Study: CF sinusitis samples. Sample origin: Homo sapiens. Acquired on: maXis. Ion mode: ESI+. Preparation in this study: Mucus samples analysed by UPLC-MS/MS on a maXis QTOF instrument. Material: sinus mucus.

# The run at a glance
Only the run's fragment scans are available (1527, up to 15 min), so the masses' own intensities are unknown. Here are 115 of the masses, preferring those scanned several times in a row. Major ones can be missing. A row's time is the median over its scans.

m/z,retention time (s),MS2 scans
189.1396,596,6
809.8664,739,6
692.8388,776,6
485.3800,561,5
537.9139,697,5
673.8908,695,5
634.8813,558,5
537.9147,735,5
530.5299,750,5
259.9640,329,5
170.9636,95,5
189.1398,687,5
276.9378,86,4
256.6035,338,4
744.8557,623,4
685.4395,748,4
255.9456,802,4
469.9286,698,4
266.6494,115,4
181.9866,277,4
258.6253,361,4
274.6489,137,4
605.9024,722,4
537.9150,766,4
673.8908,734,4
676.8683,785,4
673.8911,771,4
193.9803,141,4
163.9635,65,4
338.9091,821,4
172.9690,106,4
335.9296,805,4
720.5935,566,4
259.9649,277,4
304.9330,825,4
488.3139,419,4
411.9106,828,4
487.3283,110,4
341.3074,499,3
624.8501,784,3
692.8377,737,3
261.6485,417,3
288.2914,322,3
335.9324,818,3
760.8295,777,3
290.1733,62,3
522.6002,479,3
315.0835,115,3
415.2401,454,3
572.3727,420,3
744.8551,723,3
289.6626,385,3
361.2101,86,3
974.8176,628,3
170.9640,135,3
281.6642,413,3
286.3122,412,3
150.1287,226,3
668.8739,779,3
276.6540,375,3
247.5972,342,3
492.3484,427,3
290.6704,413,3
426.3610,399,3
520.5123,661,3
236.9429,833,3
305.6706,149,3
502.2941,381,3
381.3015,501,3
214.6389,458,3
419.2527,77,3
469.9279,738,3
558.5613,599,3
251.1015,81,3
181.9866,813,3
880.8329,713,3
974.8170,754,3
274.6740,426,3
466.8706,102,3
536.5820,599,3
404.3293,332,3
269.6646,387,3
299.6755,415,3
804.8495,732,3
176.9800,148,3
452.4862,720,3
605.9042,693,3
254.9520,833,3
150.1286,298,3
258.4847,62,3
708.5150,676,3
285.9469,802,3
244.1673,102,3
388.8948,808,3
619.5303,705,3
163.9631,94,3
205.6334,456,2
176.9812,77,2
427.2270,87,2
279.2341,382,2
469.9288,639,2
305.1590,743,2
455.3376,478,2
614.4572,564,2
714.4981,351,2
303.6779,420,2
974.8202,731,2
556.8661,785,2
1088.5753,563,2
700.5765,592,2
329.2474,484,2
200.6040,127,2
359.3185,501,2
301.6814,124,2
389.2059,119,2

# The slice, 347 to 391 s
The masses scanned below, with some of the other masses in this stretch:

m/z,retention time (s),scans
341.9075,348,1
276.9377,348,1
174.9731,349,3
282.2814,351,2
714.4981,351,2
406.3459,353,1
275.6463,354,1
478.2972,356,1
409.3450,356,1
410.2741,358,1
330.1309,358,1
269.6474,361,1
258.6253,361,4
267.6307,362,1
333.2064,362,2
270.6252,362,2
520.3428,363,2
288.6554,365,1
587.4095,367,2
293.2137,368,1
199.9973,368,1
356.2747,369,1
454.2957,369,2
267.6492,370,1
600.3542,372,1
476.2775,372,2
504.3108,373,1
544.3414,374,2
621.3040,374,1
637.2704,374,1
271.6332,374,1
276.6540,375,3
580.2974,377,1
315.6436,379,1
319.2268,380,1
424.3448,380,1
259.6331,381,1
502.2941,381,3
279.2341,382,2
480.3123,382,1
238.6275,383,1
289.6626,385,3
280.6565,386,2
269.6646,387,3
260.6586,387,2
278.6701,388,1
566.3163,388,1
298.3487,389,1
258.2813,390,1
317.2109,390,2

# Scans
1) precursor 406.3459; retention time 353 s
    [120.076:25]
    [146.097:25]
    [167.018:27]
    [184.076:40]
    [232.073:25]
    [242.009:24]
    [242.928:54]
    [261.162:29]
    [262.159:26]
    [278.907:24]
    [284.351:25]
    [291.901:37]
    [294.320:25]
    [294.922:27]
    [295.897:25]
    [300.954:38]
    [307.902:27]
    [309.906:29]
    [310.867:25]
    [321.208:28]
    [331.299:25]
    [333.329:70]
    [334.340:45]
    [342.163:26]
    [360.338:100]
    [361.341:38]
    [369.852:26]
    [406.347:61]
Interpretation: Neutral losses: CH2O2 to 360.338.

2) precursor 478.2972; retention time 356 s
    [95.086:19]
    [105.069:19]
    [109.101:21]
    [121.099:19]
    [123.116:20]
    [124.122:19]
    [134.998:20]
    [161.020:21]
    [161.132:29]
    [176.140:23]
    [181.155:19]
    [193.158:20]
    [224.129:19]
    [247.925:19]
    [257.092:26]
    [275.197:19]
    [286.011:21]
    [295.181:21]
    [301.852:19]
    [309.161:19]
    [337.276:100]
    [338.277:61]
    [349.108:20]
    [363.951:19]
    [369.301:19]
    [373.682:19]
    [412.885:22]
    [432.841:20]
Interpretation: lysophosphatidylethanolamine; LPE 18:2; C23H44NO7P; [M+H]+.
Annotated peaks: 95.086: C7H11+; 109.101: C8H13+; 123.116: C9H15+; 224.129: C12H18NO3+; 337.276: C21H37O3+ (loss of C2H8NO4P); 369.301: C22H41O4+ (loss of CH4NO3P)

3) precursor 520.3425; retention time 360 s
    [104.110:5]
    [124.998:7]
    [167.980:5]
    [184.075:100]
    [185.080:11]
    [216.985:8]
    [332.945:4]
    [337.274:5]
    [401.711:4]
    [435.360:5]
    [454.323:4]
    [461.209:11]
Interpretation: A weak lead: LPC 18:2, C26H50NO7P, [M+H]+. Estimated probability 0.58.
Annotated peaks: 184.075: C5H15NO4P+; 337.274: C21H37O3+ (loss of C5H14NO4P)

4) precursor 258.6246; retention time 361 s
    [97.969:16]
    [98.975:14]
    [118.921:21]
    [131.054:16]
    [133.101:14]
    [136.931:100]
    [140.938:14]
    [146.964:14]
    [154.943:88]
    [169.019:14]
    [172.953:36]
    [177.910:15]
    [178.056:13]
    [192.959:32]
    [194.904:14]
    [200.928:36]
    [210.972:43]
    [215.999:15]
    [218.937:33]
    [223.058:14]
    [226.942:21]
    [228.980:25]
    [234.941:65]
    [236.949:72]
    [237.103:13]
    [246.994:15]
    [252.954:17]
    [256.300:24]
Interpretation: Likely inorganic or metal-containing ion. Estimated probability 0.65.

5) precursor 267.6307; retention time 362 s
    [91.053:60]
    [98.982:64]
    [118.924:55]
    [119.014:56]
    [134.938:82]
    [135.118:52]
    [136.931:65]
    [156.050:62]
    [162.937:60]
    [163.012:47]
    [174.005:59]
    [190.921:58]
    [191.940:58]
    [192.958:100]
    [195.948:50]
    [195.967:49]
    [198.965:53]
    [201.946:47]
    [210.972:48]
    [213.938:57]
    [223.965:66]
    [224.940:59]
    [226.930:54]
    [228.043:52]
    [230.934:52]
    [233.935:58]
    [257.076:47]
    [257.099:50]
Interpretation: Likely inorganic or metal-containing ion. Estimated probability 0.65.

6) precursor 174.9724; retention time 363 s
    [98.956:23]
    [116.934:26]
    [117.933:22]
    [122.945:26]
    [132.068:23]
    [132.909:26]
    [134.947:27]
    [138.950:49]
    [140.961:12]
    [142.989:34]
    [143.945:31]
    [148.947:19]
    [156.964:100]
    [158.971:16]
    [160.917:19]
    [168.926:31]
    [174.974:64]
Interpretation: Likely inorganic or metal-containing ion. Estimated probability 0.65.

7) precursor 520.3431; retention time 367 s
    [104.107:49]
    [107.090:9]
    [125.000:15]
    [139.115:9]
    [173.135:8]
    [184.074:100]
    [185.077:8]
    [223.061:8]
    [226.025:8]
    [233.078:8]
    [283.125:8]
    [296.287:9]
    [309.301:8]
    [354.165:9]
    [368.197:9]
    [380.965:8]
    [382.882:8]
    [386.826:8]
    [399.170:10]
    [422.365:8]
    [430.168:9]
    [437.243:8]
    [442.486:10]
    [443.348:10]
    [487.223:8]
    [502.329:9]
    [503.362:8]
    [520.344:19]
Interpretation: Level 3: LPC 18:2 | C26H50NO7P | [M+H]+.
Annotated peaks: 104.107: C5H14NO+; 125.000: C2H6O4P+; 184.074: C5H15NO4P+; 422.365: C26H48NO3+ (loss of H3PO4); 502.329: C26H49NO6P+ (loss of H2O); 520.344: C26H51NO7P+ precursor

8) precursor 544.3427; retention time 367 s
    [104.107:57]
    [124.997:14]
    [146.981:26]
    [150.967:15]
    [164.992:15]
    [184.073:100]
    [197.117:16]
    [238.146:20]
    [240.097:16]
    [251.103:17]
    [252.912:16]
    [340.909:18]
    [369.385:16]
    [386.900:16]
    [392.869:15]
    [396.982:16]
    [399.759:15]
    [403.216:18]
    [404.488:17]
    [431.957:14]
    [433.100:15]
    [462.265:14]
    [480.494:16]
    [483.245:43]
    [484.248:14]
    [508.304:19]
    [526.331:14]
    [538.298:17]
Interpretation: Tentative composition C28H51NO7P+. This scan alone may not settle the call. Some main peaks are unassigned, so the spectrum may be mixed.

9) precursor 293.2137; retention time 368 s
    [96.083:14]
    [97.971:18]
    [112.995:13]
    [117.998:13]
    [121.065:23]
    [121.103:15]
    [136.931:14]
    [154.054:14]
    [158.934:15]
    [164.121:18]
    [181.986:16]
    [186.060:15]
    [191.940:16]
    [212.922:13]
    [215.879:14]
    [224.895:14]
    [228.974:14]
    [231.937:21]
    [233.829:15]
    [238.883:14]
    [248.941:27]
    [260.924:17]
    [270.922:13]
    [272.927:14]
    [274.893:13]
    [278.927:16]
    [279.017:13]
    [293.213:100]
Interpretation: Tentative composition C18H29O3+. Some main peaks are unassigned, so the spectrum may be mixed.

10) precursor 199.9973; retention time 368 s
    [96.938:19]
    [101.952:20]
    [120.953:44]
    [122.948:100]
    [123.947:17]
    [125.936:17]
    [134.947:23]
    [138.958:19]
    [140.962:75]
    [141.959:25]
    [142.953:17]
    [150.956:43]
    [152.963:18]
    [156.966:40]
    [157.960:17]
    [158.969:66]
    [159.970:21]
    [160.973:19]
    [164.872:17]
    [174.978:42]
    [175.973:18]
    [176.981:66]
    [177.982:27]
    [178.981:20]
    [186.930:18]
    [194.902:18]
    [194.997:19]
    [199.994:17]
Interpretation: Likely inorganic or metal-containing ion. Estimated probability 0.80.

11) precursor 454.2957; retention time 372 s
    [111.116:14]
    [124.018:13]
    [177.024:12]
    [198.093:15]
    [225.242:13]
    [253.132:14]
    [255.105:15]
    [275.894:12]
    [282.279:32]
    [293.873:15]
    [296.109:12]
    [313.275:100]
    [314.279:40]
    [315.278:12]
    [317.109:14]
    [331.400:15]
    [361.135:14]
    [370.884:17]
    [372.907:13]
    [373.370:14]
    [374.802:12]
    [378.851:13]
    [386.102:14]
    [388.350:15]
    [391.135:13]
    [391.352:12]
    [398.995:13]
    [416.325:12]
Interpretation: Lipid: LPE 16:0 (C21H44NO7P, [M+H]+). The spectrum gives chain length, not branching or attachment site.
Annotated peaks: 198.093: C13H12NO+; 282.279: C18H36NO+ (loss of C3H9O6P); 313.275: C19H37O3+ (loss of C2H8NO4P)

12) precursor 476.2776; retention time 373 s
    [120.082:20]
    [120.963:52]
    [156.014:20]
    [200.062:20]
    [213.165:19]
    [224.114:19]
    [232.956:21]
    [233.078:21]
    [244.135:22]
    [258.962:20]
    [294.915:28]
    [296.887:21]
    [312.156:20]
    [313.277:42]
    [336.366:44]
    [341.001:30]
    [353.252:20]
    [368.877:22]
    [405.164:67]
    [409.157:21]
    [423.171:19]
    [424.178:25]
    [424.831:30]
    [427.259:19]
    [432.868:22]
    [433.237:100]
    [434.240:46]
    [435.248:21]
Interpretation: Elutes with scan 11, and together they fit one molecule, C21H44NO7P, as [M+H]+ there and [M+Na]+ here. So this ion is probably C21H44NNaO7P+.

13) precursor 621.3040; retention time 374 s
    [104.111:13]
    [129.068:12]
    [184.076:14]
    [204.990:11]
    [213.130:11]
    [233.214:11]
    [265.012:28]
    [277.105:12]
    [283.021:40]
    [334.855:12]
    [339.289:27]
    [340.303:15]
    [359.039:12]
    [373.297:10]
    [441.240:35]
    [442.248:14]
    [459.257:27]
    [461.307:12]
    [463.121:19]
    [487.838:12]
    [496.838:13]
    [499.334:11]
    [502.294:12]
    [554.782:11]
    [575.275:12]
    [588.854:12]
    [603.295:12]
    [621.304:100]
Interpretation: Neutral losses: C6H12O6 to 441.240. Ranked ion formulas (unconfirmed): C29H46N2NaO11+, score 0.17.

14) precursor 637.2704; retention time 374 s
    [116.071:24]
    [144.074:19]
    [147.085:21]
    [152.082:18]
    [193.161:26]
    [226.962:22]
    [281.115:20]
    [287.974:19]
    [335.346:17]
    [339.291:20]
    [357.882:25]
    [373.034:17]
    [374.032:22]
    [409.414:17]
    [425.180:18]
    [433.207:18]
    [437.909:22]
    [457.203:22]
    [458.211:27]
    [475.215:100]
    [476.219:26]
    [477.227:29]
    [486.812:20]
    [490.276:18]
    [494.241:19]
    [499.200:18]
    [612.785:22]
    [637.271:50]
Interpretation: Neutral losses: C6H10O5 to 475.215, C6H12O6 to 457.203.

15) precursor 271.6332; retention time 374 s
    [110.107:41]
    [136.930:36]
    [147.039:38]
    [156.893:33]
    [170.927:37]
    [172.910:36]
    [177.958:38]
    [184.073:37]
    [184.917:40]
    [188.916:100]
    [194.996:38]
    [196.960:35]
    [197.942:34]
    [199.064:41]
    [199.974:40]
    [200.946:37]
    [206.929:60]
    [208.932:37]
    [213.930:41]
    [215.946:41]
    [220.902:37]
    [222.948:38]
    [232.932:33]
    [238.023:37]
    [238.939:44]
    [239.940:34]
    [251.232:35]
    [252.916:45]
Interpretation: Likely inorganic or metal-containing ion. Estimated probability 0.65.

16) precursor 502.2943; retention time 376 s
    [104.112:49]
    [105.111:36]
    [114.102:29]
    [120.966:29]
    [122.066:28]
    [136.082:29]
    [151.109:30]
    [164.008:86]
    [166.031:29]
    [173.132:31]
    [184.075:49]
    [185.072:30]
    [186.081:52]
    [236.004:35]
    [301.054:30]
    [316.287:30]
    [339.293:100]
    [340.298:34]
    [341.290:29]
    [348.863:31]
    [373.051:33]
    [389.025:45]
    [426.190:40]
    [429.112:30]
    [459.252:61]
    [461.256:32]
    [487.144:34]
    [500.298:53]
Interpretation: A weak lead: LPE 18:1, C23H46NO7P, [M+Na]+.

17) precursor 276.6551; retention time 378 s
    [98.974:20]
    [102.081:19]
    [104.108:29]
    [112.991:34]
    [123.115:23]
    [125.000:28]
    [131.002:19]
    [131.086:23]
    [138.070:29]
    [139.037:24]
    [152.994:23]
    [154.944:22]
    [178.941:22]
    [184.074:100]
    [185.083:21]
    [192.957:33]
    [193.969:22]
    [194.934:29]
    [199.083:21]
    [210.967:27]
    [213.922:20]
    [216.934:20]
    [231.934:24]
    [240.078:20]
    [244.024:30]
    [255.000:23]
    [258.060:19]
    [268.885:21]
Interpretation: No confident match or formula.

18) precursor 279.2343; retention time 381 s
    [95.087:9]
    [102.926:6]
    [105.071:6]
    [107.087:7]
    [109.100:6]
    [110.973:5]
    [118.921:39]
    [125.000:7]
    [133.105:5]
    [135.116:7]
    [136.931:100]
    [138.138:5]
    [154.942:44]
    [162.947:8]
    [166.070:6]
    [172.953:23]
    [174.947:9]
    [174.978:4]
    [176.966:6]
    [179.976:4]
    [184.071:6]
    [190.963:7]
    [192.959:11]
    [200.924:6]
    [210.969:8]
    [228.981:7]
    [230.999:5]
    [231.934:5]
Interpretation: Tentative composition C18H31O2+. This scan alone may not settle the call. Some main peaks are unassigned, so the spectrum may be mixed.

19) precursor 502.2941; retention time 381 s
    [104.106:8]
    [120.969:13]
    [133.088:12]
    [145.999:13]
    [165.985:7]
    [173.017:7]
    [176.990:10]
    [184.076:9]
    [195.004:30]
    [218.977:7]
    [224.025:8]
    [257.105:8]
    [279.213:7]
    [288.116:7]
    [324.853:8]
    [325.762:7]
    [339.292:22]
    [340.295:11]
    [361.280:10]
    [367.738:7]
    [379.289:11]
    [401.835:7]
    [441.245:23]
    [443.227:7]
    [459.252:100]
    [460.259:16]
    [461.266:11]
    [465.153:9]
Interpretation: Ion formula C23H46NNaO7P+; adduct and structure open. Estimated probability 1.00. Likely class: Glycerophospholipids.
Annotated peaks: 120.969: C2H2O4P+; 145.999: C2H6NNaO3P+; 184.076: C12H10NO+; 195.004: C3H9NaO6P+; 279.213: C21H27+; 339.292: C21H39O3+ (loss of C2H7NNaO4P); 459.252: C21H41NaO7P+ (loss of C2H5N); 461.266: C21H43NaO7P+ (loss of C2H3N)

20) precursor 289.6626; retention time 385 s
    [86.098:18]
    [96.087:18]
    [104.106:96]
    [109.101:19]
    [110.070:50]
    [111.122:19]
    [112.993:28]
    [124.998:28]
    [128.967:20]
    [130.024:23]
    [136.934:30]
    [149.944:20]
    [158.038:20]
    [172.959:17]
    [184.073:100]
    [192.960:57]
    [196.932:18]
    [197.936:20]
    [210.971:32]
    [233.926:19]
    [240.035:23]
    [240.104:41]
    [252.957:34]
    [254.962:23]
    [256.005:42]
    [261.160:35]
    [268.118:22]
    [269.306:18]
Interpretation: Unknown.

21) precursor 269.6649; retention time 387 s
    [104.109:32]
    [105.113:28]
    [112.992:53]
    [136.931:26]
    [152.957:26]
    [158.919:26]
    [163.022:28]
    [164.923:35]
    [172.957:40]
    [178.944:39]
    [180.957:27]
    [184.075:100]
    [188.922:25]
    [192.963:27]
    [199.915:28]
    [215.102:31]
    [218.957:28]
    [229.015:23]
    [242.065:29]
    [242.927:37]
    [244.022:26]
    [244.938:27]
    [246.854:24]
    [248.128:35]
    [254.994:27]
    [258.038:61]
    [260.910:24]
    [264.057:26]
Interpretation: Unknown.

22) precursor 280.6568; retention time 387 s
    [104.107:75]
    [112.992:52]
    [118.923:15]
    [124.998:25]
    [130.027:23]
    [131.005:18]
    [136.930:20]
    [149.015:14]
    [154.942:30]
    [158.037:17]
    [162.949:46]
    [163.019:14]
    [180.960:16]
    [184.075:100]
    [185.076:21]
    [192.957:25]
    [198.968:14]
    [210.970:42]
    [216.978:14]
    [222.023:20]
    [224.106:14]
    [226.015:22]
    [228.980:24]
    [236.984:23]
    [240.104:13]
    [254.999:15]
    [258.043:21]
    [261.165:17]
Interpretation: Likely inorganic or metal-containing ion. Estimated probability 0.80.

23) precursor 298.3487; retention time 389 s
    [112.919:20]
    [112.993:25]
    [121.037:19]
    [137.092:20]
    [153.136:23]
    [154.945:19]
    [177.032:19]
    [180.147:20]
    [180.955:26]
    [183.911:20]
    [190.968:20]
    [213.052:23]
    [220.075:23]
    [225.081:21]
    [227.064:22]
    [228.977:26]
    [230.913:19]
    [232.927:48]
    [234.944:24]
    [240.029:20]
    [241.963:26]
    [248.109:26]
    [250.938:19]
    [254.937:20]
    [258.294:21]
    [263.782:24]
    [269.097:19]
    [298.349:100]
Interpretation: Tentative composition C20H44N+. Some main peaks are unassigned, so the spectrum may be mixed.

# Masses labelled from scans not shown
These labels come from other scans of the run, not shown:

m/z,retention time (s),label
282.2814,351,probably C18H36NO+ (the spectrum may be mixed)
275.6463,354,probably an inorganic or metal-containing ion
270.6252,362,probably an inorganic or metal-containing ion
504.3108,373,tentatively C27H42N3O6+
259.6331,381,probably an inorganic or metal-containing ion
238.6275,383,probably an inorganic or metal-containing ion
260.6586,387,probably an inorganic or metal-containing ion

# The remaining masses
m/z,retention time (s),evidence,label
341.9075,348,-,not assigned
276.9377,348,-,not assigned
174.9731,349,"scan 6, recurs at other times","probably an inorganic or metal-containing ion (perhaps background, or a peak's tail)"
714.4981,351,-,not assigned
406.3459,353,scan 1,not assigned
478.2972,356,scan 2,"LPE 18:2, C23H44NO7P [M+H]+"
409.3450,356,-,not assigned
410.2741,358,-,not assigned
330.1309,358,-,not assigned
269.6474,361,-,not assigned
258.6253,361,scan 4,probably an inorganic or metal-containing ion
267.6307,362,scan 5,probably an inorganic or metal-containing ion
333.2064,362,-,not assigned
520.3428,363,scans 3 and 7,"LPC 18:2, C26H50NO7P [M+H]+"
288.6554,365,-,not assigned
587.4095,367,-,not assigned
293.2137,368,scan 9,tentatively C18H29O3+ (the spectrum may be mixed)
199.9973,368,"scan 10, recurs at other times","probably an inorganic or metal-containing ion (perhaps background, or a peak's tail)"
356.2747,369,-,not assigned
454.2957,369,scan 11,"LPE 16:0, C21H44NO7P [M+H]+"
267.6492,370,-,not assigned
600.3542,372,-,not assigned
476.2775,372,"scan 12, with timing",probably [M+Na]+ of the molecule that gives 454.2957 (LPE 16:0)
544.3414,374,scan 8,tentatively C28H51NO7P+ (the spectrum may be mixed)
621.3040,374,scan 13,not assigned
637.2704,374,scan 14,not assigned
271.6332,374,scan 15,probably an inorganic or metal-containing ion
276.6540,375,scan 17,not assigned
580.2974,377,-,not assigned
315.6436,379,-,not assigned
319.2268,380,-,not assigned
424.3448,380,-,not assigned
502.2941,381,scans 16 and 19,"tentatively LPE 18:1, C23H46NO7P [M+Na]+"
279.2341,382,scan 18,tentatively C18H31O2+ (the spectrum may be mixed)
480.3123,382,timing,probably [M+H]+ of the molecule that gives 502.2941 (tentatively LPE 18:1)
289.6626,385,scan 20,not assigned
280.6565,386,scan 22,probably an inorganic or metal-containing ion
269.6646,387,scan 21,not assigned
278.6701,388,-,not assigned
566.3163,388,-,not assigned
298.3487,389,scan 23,tentatively C20H44N+ (the spectrum may be mixed)
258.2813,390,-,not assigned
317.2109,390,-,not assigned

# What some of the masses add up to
- At 369 s, 2 masses probably come from one molecule, LPE 16:0 (C21H44NO7P): 454.2957 [M+H]+ and 476.2775 [M+Na]+.
- At 381 s, 2 masses probably come from one molecule, tentatively LPE 18:1 (C23H46NO7P): 502.2941 [M+Na]+ and 480.3123 [M+H]+.